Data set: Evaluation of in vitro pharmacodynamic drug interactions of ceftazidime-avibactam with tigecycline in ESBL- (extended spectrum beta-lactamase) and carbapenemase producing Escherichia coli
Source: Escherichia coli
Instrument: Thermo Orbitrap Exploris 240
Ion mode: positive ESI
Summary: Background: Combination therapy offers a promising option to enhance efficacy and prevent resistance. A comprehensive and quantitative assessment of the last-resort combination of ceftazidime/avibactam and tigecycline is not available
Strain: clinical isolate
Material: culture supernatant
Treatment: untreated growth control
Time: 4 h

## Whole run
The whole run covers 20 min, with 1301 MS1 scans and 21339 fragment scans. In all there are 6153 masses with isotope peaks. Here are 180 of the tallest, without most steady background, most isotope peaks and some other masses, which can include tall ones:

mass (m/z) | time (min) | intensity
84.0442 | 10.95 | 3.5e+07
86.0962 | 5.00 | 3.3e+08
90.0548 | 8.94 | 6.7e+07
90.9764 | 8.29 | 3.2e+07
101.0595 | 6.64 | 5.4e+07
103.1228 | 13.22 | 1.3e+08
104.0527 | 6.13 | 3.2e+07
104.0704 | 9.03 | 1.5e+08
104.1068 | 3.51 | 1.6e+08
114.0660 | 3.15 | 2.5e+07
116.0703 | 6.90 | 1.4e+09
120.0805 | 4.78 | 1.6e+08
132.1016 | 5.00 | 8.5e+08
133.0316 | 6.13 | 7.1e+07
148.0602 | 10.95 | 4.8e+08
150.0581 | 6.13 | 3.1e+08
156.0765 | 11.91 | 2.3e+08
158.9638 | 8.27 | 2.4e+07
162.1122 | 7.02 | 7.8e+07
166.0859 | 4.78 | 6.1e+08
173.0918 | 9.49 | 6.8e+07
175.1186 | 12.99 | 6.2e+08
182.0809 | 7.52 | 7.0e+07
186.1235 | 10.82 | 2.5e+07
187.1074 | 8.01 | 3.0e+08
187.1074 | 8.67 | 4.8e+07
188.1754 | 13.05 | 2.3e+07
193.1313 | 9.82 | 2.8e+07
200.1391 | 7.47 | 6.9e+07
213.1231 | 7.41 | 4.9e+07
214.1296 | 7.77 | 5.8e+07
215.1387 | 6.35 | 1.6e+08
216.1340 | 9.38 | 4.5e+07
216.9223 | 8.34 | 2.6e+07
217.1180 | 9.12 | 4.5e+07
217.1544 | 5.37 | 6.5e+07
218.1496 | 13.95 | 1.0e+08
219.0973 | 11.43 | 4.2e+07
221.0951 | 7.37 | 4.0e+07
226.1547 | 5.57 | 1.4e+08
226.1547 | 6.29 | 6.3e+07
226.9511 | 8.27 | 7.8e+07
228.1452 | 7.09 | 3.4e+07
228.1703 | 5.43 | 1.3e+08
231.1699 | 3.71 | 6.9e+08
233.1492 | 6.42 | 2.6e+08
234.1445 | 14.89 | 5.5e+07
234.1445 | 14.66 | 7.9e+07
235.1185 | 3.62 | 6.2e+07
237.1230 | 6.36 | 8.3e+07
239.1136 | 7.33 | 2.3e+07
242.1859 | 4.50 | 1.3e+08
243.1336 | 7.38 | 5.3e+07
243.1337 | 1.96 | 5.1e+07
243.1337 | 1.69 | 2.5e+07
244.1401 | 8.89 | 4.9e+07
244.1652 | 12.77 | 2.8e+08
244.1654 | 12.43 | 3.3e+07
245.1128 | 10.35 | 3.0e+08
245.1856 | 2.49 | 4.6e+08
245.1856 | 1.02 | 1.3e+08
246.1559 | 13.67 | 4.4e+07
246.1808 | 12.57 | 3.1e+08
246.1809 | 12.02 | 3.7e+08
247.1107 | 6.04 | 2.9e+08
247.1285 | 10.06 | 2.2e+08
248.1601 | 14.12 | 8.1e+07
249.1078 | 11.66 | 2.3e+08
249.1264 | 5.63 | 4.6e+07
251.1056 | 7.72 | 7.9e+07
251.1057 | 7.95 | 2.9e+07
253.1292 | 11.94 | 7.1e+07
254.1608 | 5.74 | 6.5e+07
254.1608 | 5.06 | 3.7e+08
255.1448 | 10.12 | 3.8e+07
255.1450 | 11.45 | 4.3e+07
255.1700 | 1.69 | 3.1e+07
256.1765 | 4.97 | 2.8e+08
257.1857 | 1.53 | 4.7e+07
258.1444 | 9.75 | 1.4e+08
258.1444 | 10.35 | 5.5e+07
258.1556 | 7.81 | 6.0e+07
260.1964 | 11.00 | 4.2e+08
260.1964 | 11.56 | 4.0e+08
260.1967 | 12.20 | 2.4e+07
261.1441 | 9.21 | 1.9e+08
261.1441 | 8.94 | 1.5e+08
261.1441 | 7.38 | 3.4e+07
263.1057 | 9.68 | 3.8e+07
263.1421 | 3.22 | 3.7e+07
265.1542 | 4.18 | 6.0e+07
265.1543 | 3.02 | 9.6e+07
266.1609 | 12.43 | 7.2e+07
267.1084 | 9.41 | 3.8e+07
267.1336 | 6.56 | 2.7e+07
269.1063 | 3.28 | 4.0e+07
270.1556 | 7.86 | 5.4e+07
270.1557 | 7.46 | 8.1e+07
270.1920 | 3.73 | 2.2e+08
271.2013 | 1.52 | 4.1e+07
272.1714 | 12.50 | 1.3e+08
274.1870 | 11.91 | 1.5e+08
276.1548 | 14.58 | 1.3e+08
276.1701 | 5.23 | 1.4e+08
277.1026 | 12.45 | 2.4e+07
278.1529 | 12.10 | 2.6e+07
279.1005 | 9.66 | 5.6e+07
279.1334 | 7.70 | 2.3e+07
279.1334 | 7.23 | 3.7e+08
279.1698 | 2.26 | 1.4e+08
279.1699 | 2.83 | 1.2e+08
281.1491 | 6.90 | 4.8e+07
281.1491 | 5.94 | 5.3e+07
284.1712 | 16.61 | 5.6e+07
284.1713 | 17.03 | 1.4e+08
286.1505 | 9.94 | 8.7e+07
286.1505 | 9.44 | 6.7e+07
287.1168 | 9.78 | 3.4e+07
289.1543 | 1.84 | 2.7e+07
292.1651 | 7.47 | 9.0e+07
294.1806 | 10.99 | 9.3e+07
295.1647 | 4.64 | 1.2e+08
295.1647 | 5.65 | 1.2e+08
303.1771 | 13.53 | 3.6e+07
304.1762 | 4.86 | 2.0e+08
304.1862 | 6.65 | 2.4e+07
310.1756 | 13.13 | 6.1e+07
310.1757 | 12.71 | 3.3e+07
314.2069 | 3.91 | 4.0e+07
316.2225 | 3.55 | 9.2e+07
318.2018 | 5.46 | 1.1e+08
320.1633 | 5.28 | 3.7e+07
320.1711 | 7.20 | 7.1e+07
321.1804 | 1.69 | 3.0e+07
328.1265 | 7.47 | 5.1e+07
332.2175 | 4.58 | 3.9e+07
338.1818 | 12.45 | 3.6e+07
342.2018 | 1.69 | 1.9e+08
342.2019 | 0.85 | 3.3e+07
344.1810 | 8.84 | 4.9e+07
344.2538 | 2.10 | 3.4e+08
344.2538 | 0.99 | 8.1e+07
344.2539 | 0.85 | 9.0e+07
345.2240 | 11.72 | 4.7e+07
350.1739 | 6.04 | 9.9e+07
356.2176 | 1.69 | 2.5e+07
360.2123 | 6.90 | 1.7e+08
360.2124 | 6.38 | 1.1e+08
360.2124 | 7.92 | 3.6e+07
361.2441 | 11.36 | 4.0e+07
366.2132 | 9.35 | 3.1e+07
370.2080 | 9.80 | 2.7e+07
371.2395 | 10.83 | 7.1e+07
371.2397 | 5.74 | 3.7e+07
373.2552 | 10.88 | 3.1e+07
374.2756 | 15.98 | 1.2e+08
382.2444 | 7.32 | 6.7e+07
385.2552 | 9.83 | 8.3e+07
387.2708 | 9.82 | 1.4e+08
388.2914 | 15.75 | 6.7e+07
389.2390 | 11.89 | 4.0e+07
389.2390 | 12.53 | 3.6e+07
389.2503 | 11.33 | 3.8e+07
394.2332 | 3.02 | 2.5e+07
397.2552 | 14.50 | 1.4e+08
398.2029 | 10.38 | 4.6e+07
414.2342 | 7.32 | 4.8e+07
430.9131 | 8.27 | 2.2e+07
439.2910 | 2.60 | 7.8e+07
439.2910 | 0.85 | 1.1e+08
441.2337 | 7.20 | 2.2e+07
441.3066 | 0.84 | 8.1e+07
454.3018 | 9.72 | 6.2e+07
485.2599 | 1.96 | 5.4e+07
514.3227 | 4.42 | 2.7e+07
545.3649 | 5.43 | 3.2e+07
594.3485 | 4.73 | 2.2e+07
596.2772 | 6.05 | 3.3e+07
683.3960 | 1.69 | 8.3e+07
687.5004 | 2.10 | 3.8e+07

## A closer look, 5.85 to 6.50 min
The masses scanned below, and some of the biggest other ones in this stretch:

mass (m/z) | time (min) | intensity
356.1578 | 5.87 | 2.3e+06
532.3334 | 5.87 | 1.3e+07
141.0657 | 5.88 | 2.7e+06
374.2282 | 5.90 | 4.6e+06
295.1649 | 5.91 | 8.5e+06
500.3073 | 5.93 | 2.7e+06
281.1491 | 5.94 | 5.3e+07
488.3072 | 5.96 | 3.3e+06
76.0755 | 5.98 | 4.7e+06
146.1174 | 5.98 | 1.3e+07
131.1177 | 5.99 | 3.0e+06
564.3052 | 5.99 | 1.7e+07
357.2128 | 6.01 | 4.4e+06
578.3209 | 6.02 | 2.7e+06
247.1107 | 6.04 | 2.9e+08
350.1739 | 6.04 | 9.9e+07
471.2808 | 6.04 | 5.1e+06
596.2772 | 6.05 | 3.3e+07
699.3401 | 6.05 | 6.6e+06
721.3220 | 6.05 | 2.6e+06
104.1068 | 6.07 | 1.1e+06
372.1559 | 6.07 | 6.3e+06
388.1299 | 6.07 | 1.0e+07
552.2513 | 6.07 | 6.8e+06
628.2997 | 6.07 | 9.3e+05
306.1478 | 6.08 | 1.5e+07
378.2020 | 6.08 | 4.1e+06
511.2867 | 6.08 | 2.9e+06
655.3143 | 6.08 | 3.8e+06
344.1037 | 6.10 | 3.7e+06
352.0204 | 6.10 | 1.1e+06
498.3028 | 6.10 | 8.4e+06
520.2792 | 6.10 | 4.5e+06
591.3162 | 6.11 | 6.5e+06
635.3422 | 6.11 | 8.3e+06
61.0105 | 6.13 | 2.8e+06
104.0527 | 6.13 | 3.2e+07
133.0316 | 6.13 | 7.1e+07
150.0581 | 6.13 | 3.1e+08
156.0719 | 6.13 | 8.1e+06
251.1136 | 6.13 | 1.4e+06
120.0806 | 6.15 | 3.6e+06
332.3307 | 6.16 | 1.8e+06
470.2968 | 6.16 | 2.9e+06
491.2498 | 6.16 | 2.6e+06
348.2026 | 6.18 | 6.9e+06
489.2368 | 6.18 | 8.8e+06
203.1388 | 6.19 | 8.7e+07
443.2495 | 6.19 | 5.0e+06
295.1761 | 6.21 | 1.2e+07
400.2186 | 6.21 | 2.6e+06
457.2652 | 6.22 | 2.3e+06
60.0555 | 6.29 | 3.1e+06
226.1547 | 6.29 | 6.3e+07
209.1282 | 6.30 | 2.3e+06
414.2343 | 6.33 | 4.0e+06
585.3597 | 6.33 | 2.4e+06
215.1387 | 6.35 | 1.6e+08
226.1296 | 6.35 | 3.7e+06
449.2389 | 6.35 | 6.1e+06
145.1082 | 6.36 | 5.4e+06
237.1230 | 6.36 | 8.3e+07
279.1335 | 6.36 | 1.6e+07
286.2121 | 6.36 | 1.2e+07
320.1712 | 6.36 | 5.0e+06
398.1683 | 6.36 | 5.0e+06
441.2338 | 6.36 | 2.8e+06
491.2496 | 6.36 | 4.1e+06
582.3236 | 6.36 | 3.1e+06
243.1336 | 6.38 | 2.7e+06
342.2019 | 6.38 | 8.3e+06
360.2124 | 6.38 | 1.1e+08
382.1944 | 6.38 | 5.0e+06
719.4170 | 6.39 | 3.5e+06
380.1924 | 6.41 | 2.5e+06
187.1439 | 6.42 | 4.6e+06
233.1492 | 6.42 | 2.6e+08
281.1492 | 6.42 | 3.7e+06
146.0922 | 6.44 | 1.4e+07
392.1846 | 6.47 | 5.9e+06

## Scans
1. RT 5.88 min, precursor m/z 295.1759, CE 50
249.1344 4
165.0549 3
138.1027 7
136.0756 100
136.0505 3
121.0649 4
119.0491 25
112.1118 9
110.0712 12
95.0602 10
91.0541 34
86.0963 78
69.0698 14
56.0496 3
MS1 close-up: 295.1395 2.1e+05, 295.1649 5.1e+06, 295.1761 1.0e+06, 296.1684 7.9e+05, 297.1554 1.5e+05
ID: Assigned product ions: 136.0756 C8H10NO+, 86.0963 C5H12N+. Ion formula probably C14H23N4O3+. The spectrum may be mixed.

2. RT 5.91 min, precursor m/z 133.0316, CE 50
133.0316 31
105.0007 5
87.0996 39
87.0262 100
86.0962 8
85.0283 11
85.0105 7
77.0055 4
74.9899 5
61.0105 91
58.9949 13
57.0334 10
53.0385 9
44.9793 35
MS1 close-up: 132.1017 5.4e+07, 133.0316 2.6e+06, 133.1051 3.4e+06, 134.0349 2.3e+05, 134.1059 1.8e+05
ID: Likely formula C5H8O2S ([M+H]+, ion C5H9O2S+). The spectrum may be mixed.
Chance of each structure for C5H8O2S [M+H]+:
  3-methylsulfanyloxolan-2-one, CSC1CCOC1=O 19%
  something else 81%

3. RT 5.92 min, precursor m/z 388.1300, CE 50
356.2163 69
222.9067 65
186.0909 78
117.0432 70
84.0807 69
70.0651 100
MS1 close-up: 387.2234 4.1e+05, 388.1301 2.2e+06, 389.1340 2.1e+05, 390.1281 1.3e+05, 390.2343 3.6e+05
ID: Tentatively Thr-Val-Met, CSCCC(NC(=O)C(NC(=O)C(N)C(C)O)C(C)C)C(=O)O or a related isomer (C14H27N3O5S, [M+K]+). Likely class: Carboxylic acids and derivatives. Another ion of the same compound would help confirm this.

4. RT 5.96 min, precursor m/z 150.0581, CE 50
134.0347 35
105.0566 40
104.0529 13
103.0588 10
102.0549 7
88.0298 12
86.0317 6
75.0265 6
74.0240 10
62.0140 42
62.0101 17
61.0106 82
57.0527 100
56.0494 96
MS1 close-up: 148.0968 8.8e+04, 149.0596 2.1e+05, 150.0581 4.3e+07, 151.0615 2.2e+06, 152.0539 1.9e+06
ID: Peaks explained: 104.0529 C4H10NS+, 74.0240 C2H4NO2+, 61.0106 C2H5S+, 56.0494 C3H6N+. The ion is C5H12NO2S+.

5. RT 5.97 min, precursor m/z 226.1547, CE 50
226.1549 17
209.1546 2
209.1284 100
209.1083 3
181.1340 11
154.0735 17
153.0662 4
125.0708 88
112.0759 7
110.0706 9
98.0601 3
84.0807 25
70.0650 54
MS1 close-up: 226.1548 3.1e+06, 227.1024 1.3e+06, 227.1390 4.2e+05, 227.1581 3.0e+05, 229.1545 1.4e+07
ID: Fragments: 209.1284 C11H17N2O2+, 125.0708 C6H9N2O+, 70.0650 C4H8N+. Likely formula C11H19N3O2 ([M+H]+, ion C11H20N3O2+). Likely class: Carboxylic acids and derivatives.

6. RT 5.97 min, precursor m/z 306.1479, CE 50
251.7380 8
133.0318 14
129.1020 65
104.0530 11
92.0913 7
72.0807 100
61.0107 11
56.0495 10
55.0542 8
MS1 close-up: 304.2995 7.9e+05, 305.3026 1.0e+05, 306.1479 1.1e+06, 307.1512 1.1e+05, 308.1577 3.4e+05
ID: Likely formula C12H23N3O4S ([M+H]+, ion C12H24N3O4S+). Likely class: Carboxylic acids and derivatives.
Chance of each structure for C12H23N3O4S [M+H]+:
  Val-Gly-Met, CSCCC(NC(=O)CNC(=O)C(N)C(C)C)C(=O)O 23%
  Gly-Val-Met, CSCCC(NC(=O)C(NC(=O)CN)C(C)C)C(=O)O 10%
  something else 67%

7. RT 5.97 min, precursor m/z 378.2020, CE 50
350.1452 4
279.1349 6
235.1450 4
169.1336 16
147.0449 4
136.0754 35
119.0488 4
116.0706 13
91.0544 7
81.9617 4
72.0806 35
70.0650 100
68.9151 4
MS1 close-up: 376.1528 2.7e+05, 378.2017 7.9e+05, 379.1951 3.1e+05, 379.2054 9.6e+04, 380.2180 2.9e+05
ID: Likely formula C19H27N3O5 ([M+H]+, ion C19H28N3O5+). Likely class: Carboxylic acids and derivatives.
Chance of each structure for C19H27N3O5 [M+H]+:
  Val-Tyr-Pro, CC(C)C(N)C(=O)NC(Cc1ccc(O)cc1)C(=O)N1CCCC1C(=O)O 51%
  Tyr-Val-Pro, CC(C)C(NC(=O)C(N)Cc1ccc(O)cc1)C(=O)N1CCCC1C(=O)O 5%
  something else 44%

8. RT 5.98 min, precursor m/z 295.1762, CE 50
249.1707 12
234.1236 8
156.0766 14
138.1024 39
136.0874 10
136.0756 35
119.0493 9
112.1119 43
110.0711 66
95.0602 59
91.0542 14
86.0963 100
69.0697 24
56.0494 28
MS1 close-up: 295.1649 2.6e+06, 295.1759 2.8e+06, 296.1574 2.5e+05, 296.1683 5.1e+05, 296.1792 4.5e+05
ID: Likely formula C14H22N4O3 ([M+H]+, ion C14H23N4O3+). Likely class: Carboxylic acids and derivatives.

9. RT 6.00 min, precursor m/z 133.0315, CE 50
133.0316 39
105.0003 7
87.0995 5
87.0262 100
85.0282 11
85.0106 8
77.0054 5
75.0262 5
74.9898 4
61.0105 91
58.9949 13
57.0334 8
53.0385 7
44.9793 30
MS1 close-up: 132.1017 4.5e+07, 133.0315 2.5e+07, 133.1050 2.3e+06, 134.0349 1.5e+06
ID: The ion is C5H9O2S+.

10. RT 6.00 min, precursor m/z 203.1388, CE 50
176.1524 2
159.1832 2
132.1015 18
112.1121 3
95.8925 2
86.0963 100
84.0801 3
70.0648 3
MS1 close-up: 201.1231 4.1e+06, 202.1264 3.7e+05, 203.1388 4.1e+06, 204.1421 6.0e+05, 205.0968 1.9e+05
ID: Fragments: 132.1015 C6H14NO2+, 86.0963 C5H12N+. The ion is C9H19N2O3+. Likely class: Carboxylic acids and derivatives.

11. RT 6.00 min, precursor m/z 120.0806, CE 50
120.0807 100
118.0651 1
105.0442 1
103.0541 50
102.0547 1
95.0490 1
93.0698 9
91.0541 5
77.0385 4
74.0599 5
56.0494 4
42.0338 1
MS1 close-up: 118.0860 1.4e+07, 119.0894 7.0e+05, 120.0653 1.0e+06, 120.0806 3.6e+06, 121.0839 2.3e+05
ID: Assigned ions: 103.0541 C8H7+, 93.0698 C7H9+. The ion is C8H10N+. Possibly formed in the source.

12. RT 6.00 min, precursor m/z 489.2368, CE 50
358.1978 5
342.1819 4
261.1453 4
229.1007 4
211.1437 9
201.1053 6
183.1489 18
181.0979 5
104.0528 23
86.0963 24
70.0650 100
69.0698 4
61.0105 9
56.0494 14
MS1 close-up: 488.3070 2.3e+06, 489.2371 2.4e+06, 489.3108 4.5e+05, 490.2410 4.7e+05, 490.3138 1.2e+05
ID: Likely formula C21H36N4O7S ([M+H]+, ion C21H37N4O7S+). Likely class: Polypeptides.
Chance of each structure for C21H36N4O7S [M+H]+:
  CCC(C)C(NC(=O)C1CCCN1C(=O)C(N)CCSC)C(=O)NC(CCC(=O)O)C(=O)O (in silico) 15%
  something else 85%

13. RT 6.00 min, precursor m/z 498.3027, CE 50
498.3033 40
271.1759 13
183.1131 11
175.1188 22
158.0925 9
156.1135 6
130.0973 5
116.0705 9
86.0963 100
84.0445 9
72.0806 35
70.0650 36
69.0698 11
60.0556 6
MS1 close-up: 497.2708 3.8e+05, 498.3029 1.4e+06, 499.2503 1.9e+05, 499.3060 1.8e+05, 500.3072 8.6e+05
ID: The ion is C22H40N7O6+. Likely class: Polypeptides.

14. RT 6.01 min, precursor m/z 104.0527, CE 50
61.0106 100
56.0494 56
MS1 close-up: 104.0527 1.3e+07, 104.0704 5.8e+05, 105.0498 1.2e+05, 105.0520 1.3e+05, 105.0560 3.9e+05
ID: Comes out with scan 4, which has this ion among its fragments, so it may be a piece formed before the scan. Without that clue: The ion is C4H10NS+. Possibly formed in the source.

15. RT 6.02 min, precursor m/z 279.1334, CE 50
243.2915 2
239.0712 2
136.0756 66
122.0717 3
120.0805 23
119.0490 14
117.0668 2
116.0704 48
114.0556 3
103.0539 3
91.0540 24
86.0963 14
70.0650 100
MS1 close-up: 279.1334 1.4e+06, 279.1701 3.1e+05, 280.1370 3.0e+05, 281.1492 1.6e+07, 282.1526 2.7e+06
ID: [M+H]+, C14H18N2O4, NC(Cc1ccc(O)cc1)C(=O)N1CCCC1C(=O)O, tyrosyl-proline [level 2]. Belongs to Organic acids and derivatives > Carboxylic acids and derivatives.

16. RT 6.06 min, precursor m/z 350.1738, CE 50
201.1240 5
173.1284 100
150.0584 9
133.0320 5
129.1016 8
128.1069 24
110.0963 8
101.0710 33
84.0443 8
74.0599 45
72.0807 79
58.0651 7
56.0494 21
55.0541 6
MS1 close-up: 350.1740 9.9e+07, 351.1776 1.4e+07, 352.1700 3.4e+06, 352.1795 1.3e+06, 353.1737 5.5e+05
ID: Appears at about the same time as scan 3, and the two masses fit one molecule, C14H27N3O5S, as [M+K]+ there and [M+H]+ here. Tentatively Thr-Val-Met, CSCCC(NC(=O)C(NC(=O)C(N)C(C)O)C(C)C)C(=O)O or a related isomer (C14H27N3O5S, [M+H]+). Likely class: Carboxylic acids and derivatives.

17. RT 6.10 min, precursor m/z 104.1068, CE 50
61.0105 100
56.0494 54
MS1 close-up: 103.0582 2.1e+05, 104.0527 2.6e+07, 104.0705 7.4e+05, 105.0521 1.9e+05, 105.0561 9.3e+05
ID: The ion is C5H14NO+. Much of the strong signal is not assigned to this ion. The spectrum may be mixed.

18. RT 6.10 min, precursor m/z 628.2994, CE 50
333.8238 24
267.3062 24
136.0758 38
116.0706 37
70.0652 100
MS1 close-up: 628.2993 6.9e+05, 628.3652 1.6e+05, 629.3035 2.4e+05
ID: Fragments with one fitting formula: 136.0758 C8H10NO+, 116.0706 C5H10NO2+, 70.0652 C4H8N+. Often a marker: 136.0758 (tyrosine immonium), 70.0652 (proline immonium); isomers are possible.

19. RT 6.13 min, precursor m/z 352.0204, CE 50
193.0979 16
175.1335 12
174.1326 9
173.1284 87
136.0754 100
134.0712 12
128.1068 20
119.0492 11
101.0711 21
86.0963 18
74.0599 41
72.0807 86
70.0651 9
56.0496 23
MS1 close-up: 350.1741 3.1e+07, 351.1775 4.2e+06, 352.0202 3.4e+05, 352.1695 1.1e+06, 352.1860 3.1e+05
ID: Fragments with one fitting formula: 136.0754 C8H10NO+, 101.0711 C4H9N2O+, 74.0599 C3H8NO+, 72.0807 C4H10N+, 56.0496 C3H6N+. Often a marker: 136.0754 (tyrosine immonium); isomers are possible. The spectrum may be mixed.

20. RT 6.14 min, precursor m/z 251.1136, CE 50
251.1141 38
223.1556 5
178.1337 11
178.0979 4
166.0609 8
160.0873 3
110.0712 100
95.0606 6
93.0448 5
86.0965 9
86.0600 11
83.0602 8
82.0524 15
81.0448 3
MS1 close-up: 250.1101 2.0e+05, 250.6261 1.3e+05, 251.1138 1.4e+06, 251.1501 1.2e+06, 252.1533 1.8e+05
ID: Level 3: related to the [M+H]+ ion of Cyclo(his-pro), O=C1NC(Cc2cnc[nH]2)C(=O)N2CCCC12, with +O (+15.9949 Da). 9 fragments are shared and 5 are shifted. Formula C11H14N4O3, [M+H]+. Likely change: an extra oxygen (hydroxylated or oxidized form). The formula is firmer than the structure.

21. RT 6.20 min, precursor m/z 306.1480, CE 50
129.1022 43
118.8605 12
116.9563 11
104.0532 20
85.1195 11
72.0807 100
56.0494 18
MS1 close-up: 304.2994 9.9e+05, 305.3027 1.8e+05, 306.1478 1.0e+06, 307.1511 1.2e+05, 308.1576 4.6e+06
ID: Likely formula C12H23N3O4S ([M+H]+, ion C12H24N3O4S+). Likely class: Carboxylic acids and derivatives.
Chance of each structure for C12H23N3O4S [M+H]+:
  Gly-Val-Met, CSCCC(NC(=O)C(NC(=O)CN)C(C)C)C(=O)O 15%
  something else 85%

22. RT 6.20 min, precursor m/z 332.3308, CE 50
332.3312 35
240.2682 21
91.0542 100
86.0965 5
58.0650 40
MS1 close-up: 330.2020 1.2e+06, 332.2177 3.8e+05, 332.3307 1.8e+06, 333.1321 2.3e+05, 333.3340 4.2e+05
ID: The ion is C23H42N+. Likely class: Benzene and substituted derivatives.

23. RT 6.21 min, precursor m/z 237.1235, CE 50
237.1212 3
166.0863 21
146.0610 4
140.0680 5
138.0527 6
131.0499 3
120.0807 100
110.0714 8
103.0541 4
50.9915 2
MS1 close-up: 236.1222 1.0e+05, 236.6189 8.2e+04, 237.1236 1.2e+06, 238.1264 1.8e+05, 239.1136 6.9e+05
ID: Likely formula C12H16N2O3 ([M+H]+, ion C12H17N2O3+). Likely class: Carboxylic acids and derivatives.
Chance of each structure for C12H16N2O3 [M+H]+:
  2-(ethylcarbamoylamino)-3-phenylpropanoic acid, CCNC(=O)NC(Cc1ccccc1)C(=O)O 14%
  Ala-phe, CC(N)C(=O)NC(Cc1ccccc1)C(=O)O 11%
  beta-Ala-Phe, NCCC(=O)NC(Cc1ccccc1)C(=O)O 5%
  something else 70%

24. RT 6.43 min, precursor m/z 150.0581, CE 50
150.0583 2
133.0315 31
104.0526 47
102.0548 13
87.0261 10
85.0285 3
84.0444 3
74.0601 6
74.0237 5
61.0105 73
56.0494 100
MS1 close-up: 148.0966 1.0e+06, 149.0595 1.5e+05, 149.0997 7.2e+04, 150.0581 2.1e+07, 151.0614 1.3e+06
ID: Peaks explained: 61.0105 C2H5S+, 56.0494 C3H6N+. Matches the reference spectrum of Methionine. Formula C5H11NO2S, ion [M+H]+, structure CSCCC(N)C(=O)O. Compound class: Carboxylic acids and derivatives.

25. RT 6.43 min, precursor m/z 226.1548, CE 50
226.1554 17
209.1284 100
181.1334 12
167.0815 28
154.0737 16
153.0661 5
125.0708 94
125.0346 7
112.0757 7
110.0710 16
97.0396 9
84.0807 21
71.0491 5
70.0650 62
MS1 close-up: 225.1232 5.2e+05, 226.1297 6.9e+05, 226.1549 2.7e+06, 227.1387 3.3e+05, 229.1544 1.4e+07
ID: The ion is C11H20N3O2+. Likely class: Carboxylic acids and derivatives.

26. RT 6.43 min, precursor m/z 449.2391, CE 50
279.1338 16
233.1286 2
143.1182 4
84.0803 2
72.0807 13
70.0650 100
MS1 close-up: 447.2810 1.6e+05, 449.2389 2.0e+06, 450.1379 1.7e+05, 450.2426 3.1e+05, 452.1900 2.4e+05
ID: Peaks explained: 279.1338 C14H19N2O4+, 72.0807 C4H10N+, 70.0650 C4H8N+. Likely formula C22H32N4O6 ([M+H]+, ion C22H33N4O6+). Likely class: Polypeptides.
Chance of each structure for C22H32N4O6 [M+H]+:
  CCC(C)C(NC(=O)CN)C(=O)N1CCCC1C(=O)NC(Cc1ccc(O)cc1)C(=O)O (in silico) 9%
  CC(C)CC(NC(=O)CN)C(=O)N1CCCC1C(=O)NC(Cc1ccc(O)cc1)C(=O)O (in silico) 3%
  something else 88%

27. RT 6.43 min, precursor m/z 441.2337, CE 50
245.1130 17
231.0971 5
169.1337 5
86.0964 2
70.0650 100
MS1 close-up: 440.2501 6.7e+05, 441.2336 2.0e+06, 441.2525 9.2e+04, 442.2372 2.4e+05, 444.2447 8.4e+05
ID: Likely formula C20H32N4O7 ([M+H]+, ion C20H33N4O7+). Likely class: Polypeptides.
Chance of each structure for C20H32N4O7 [M+H]+:
  CC(C)C(NC(=O)C1CCCN1)C(=O)N1CCCC1C(=O)NC(CCC(=O)O)C(=O)O (in silico) 16%
  CC(C)C(N)C(=O)N1CCCC1C(=O)N1CCCC1C(=O)NC(CCC(=O)O)C(=O)O (in silico) 3%
  something else 81%

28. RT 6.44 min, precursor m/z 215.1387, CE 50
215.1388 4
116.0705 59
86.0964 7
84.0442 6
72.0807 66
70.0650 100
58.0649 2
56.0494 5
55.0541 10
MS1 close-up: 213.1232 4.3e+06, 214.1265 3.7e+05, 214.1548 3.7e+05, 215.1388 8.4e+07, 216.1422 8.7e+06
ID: Formula C10H18N2O3, ion [M+H]+. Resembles Valylproline (O=C(O)C1CCCN1C(=O)C(N)C(C)C) but not peak for peak; possibly an isomer. Alternative with the same formula: H-Pro-Val-OH (CC(C)C(NC(=O)C1CCCN1)C(=O)O). Compound class: Organic acids and derivatives > Carboxylic acids and derivatives.

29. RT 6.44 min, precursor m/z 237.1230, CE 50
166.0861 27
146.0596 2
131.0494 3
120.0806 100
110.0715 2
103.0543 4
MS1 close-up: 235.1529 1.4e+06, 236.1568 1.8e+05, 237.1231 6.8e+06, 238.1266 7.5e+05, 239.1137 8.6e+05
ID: Assigned ions: 166.0861 C9H12NO2+, 120.0806 C8H10N+, 103.0543 C8H7+. Likely formula C12H16N2O3 ([M+H]+, ion C12H17N2O3+). Likely class: Carboxylic acids and derivatives.
Chance of each structure for C12H16N2O3 [M+H]+:
  2-(ethylcarbamoylamino)-3-phenylpropanoic acid, CCNC(=O)NC(Cc1ccccc1)C(=O)O 14%
  Ala-phe, CC(N)C(=O)NC(Cc1ccccc1)C(=O)O 11%
  beta-Ala-Phe, NCCC(=O)NC(Cc1ccccc1)C(=O)O 5%
  something else 70%

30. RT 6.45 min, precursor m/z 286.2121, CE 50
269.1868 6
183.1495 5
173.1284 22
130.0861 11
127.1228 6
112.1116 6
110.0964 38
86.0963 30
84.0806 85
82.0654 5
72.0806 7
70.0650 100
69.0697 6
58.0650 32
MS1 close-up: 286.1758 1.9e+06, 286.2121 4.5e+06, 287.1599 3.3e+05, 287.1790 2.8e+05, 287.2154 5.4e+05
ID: Ion formula probably C14H28N3O3+. Likely class: Carboxylic acids and derivatives.

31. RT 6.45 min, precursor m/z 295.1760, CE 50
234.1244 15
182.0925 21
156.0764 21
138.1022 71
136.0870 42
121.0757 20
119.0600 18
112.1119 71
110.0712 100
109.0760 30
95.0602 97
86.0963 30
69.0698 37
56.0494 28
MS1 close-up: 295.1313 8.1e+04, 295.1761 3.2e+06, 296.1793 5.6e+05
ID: Likely formula C14H22N4O3 ([M+H]+, ion C14H23N4O3+). Likely class: Carboxylic acids and derivatives.

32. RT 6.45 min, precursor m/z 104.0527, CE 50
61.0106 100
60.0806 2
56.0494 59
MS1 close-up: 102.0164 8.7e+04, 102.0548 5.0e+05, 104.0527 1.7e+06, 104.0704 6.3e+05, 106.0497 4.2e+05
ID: Elutes with scan 24, whose fragments include this mass, so it may be a piece broken off in the ion source. Without that clue: The ion is C4H10NS+. Possibly formed in the source.

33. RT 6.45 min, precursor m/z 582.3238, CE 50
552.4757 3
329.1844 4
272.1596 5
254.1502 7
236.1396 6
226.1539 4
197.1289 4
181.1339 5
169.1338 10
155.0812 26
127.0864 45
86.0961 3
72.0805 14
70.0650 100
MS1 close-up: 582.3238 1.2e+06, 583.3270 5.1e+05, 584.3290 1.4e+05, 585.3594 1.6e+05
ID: Likely formula C26H43N7O8 ([M+H]+, ion C26H44N7O8+).
Chance of each structure for C26H43N7O8 [M+H]+:
  CC(C)C(NC(=O)C1CCCN1C(=O)CN)C(=O)NCC(=O)N1CCCC1C(=O)NC(C(=O)NCC(=O)O)C(C)C (in silico) 18%
  something else 82%

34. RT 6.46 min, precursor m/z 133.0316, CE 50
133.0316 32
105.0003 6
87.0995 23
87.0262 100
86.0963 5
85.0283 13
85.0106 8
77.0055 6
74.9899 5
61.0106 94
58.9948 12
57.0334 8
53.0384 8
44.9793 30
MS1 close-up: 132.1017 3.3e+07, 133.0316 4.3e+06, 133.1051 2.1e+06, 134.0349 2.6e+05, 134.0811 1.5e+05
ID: Appears at about the same time as scan 24, and together they fit one molecule, C5H11NO2S, as [M+H]+ there and [M+H-NH3]+ here. The ion is then C5H9O2S+.

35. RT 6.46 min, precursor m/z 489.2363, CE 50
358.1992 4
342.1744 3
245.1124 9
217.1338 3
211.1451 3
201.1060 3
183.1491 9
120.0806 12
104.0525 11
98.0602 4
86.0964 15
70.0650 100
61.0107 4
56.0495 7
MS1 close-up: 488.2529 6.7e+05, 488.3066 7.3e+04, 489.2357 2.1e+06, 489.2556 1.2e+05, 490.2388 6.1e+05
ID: Fragment formulas: 245.1124 C10H17N2O5+, 183.1491 C10H19N2O+, 120.0806 C8H10N+, 104.0525 C4H10NS+, 86.0964 C5H12N+, 70.0650 C4H8N+. Likely formula C21H36N4O7S ([M+H]+, ion C21H37N4O7S+). Likely class: Polypeptides.
Chance of each structure for C21H36N4O7S [M+H]+:
  CCC(C)C(NC(=O)C1CCCN1C(=O)C(N)CCSC)C(=O)NC(CCC(=O)O)C(=O)O (in silico) 15%
  something else 85%

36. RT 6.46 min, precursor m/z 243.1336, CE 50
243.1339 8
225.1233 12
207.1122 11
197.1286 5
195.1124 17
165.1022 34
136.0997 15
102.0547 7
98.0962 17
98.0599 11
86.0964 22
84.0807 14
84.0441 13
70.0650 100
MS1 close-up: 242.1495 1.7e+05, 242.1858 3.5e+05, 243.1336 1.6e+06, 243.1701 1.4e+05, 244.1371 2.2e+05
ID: The ion is C11H19N2O4+.
Chance of each structure for C11H18N2O4 [M+H]+:
  CC(C)CC1NC(=O)C(CCC(=O)O)NC1=O 13%
  3-(5-butan-2-yl-3,6-dioxopiperazin-2-yl)propanoic acid, CCC(C)C1NC(=O)C(CCC(=O)O)NC1=O 9%
  Matsudipeptide B, CCC(C)C1NC(=O)C2(OO)CCCN2C1=O 7%
  Actinozine A, CC(C)CC1NC(=O)C2(OO)CCCN2C1=O 4%
  something else 67%

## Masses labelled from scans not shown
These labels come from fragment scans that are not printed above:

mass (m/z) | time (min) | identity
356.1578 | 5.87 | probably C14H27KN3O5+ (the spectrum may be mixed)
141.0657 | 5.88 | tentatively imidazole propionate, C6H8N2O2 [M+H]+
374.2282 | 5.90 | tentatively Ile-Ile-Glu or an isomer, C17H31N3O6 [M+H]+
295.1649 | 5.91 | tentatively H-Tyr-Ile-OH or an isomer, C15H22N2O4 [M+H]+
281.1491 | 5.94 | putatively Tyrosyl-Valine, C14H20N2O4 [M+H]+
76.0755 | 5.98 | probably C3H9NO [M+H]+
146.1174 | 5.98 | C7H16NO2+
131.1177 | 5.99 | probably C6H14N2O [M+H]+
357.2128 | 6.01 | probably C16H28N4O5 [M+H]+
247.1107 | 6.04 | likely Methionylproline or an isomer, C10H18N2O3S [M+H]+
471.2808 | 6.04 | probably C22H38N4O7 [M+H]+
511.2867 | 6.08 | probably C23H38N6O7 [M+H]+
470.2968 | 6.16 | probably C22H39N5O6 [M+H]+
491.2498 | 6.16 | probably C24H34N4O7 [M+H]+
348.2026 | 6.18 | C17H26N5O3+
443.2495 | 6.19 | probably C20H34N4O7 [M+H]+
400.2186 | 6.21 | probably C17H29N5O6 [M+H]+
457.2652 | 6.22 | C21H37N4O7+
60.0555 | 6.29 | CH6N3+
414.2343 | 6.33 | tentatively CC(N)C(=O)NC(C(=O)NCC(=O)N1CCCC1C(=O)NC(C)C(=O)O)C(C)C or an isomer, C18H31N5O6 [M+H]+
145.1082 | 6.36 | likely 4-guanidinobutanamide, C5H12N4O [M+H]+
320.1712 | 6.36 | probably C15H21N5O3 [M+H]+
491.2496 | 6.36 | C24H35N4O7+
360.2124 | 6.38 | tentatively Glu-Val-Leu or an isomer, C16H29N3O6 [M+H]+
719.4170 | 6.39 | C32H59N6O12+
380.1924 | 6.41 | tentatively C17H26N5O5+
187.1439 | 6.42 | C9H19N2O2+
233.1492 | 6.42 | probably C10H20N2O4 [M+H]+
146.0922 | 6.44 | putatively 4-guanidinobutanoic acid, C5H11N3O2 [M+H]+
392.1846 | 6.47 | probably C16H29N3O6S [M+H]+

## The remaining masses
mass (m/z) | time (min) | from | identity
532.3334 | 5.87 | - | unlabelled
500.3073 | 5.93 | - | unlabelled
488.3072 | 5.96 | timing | probably [M+NH4]+ of the molecule that gives 471.2808 (C22H38N4O7)
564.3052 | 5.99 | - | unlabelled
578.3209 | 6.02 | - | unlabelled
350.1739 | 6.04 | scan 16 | tentatively Thr-Val-Met or an isomer, C14H27N3O5S [M+H]+
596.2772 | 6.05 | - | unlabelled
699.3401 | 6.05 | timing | probably [2M+H]+ of the molecule that gives 350.1739 (tentatively Thr-Val-Met or an isomer)
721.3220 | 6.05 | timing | probably [2M+Na]+ of the molecule that gives 350.1739 (tentatively Thr-Val-Met or an isomer)
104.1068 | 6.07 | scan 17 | probably C5H14NO+ (the spectrum may be mixed)
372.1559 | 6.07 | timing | probably [M+Na]+ of the molecule that gives 350.1739 (tentatively Thr-Val-Met or an isomer)
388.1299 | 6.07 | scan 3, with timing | probably [M+K]+ of the molecule that gives 350.1739 (tentatively Thr-Val-Met or an isomer)
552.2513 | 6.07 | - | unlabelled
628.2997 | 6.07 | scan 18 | unlabelled
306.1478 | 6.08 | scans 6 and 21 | probably C12H23N3O4S [M+H]+
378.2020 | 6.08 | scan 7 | probably C19H27N3O5 [M+H]+
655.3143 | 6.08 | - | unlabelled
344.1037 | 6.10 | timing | probably [M+K]+ of the molecule that gives 306.1478 (C12H23N3O4S)
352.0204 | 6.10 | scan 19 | unlabelled
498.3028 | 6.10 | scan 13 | C22H40N7O6+
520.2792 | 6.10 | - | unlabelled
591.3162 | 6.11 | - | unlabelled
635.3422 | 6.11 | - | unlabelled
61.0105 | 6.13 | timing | probably an in-source fragment of the molecule that gives 150.0581 (putatively Methionine)
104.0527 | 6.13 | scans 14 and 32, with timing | C4H10NS+, probably an in-source fragment of the molecule that gives 150.0581 (putatively Methionine)
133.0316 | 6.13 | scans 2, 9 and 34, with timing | probably [M+H-NH3]+ of the molecule that gives 150.0581 (putatively Methionine)
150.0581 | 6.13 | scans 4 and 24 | putatively Methionine, C5H11NO2S [M+H]+
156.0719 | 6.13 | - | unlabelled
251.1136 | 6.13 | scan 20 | probably C11H14N4O3 [M+H]+
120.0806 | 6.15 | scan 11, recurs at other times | C8H10N+ (perhaps background, or a peak's tail)
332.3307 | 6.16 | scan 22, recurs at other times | C23H42N+ (perhaps background, or a peak's tail)
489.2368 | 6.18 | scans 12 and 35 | probably C21H36N4O7S [M+H]+
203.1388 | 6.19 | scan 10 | C9H19N2O3+
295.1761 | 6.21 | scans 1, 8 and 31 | probably C14H22N4O3 [M+H]+
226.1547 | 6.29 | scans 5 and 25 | probably C11H19N3O2 [M+H]+
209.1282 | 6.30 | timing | probably [M+H-NH3]+ of the molecule that gives 226.1547 (C11H19N3O2)
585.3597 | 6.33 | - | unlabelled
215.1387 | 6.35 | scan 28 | tentatively Valylproline or an isomer, C10H18N2O3 [M+H]+
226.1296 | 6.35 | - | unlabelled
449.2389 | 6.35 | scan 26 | probably C22H32N4O6 [M+H]+
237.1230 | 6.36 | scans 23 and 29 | probably C12H16N2O3 [M+H]+
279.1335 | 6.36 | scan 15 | putatively tyrosyl-proline, C14H18N2O4 [M+H]+
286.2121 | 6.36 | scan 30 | tentatively C14H28N3O3+
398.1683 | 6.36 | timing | probably [M+K]+ of the molecule that gives 360.2124 (tentatively Glu-Val-Leu or an isomer)
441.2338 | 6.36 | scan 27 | probably C20H32N4O7 [M+H]+
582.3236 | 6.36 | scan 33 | probably C26H43N7O8 [M+H]+
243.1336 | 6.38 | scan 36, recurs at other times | C11H19N2O4+ (perhaps background, or a peak's tail)
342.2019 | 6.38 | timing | probably [M+H-H2O]+ of the molecule that gives 360.2124 (tentatively Glu-Val-Leu or an isomer)
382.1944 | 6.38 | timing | probably [M+Na]+ of the molecule that gives 360.2124 (tentatively Glu-Val-Leu or an isomer)
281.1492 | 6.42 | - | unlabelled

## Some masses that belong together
- At 6.04 min, 5 masses probably come from one molecule, tentatively Thr-Val-Met or an isomer (C14H27N3O5S): 350.1739 [M+H]+, 372.1559 [M+Na]+, 388.1299 [M+K]+, 699.3401 [2M+H]+ and 721.3220 [2M+Na]+.
- At 6.04 min, 2 masses probably come from one molecule, C22H38N4O7: 471.2808 [M+H]+ and 488.3072 [M+NH4]+.
- At 6.08 min, 2 masses probably come from one molecule, C12H23N3O4S: 306.1478 [M+H]+ and 344.1037 [M+K]+.
- At 6.13 min, 4 masses probably come from one molecule, putatively Methionine (C5H11NO2S): 150.0581 [M+H]+, 133.0316 [M+H-NH3]+, 61.0105 fragment and 104.0527 fragment.
- At 6.29 min, 2 masses probably come from one molecule, C11H19N3O2: 226.1547 [M+H]+ and 209.1282 [M+H-NH3]+.
- At 6.38 min, 4 masses probably come from one molecule, tentatively Glu-Val-Leu or an isomer (C16H29N3O6): 360.2124 [M+H]+, 382.1944 [M+Na]+, 398.1683 [M+K]+ and 342.2019 [M+H-H2O]+.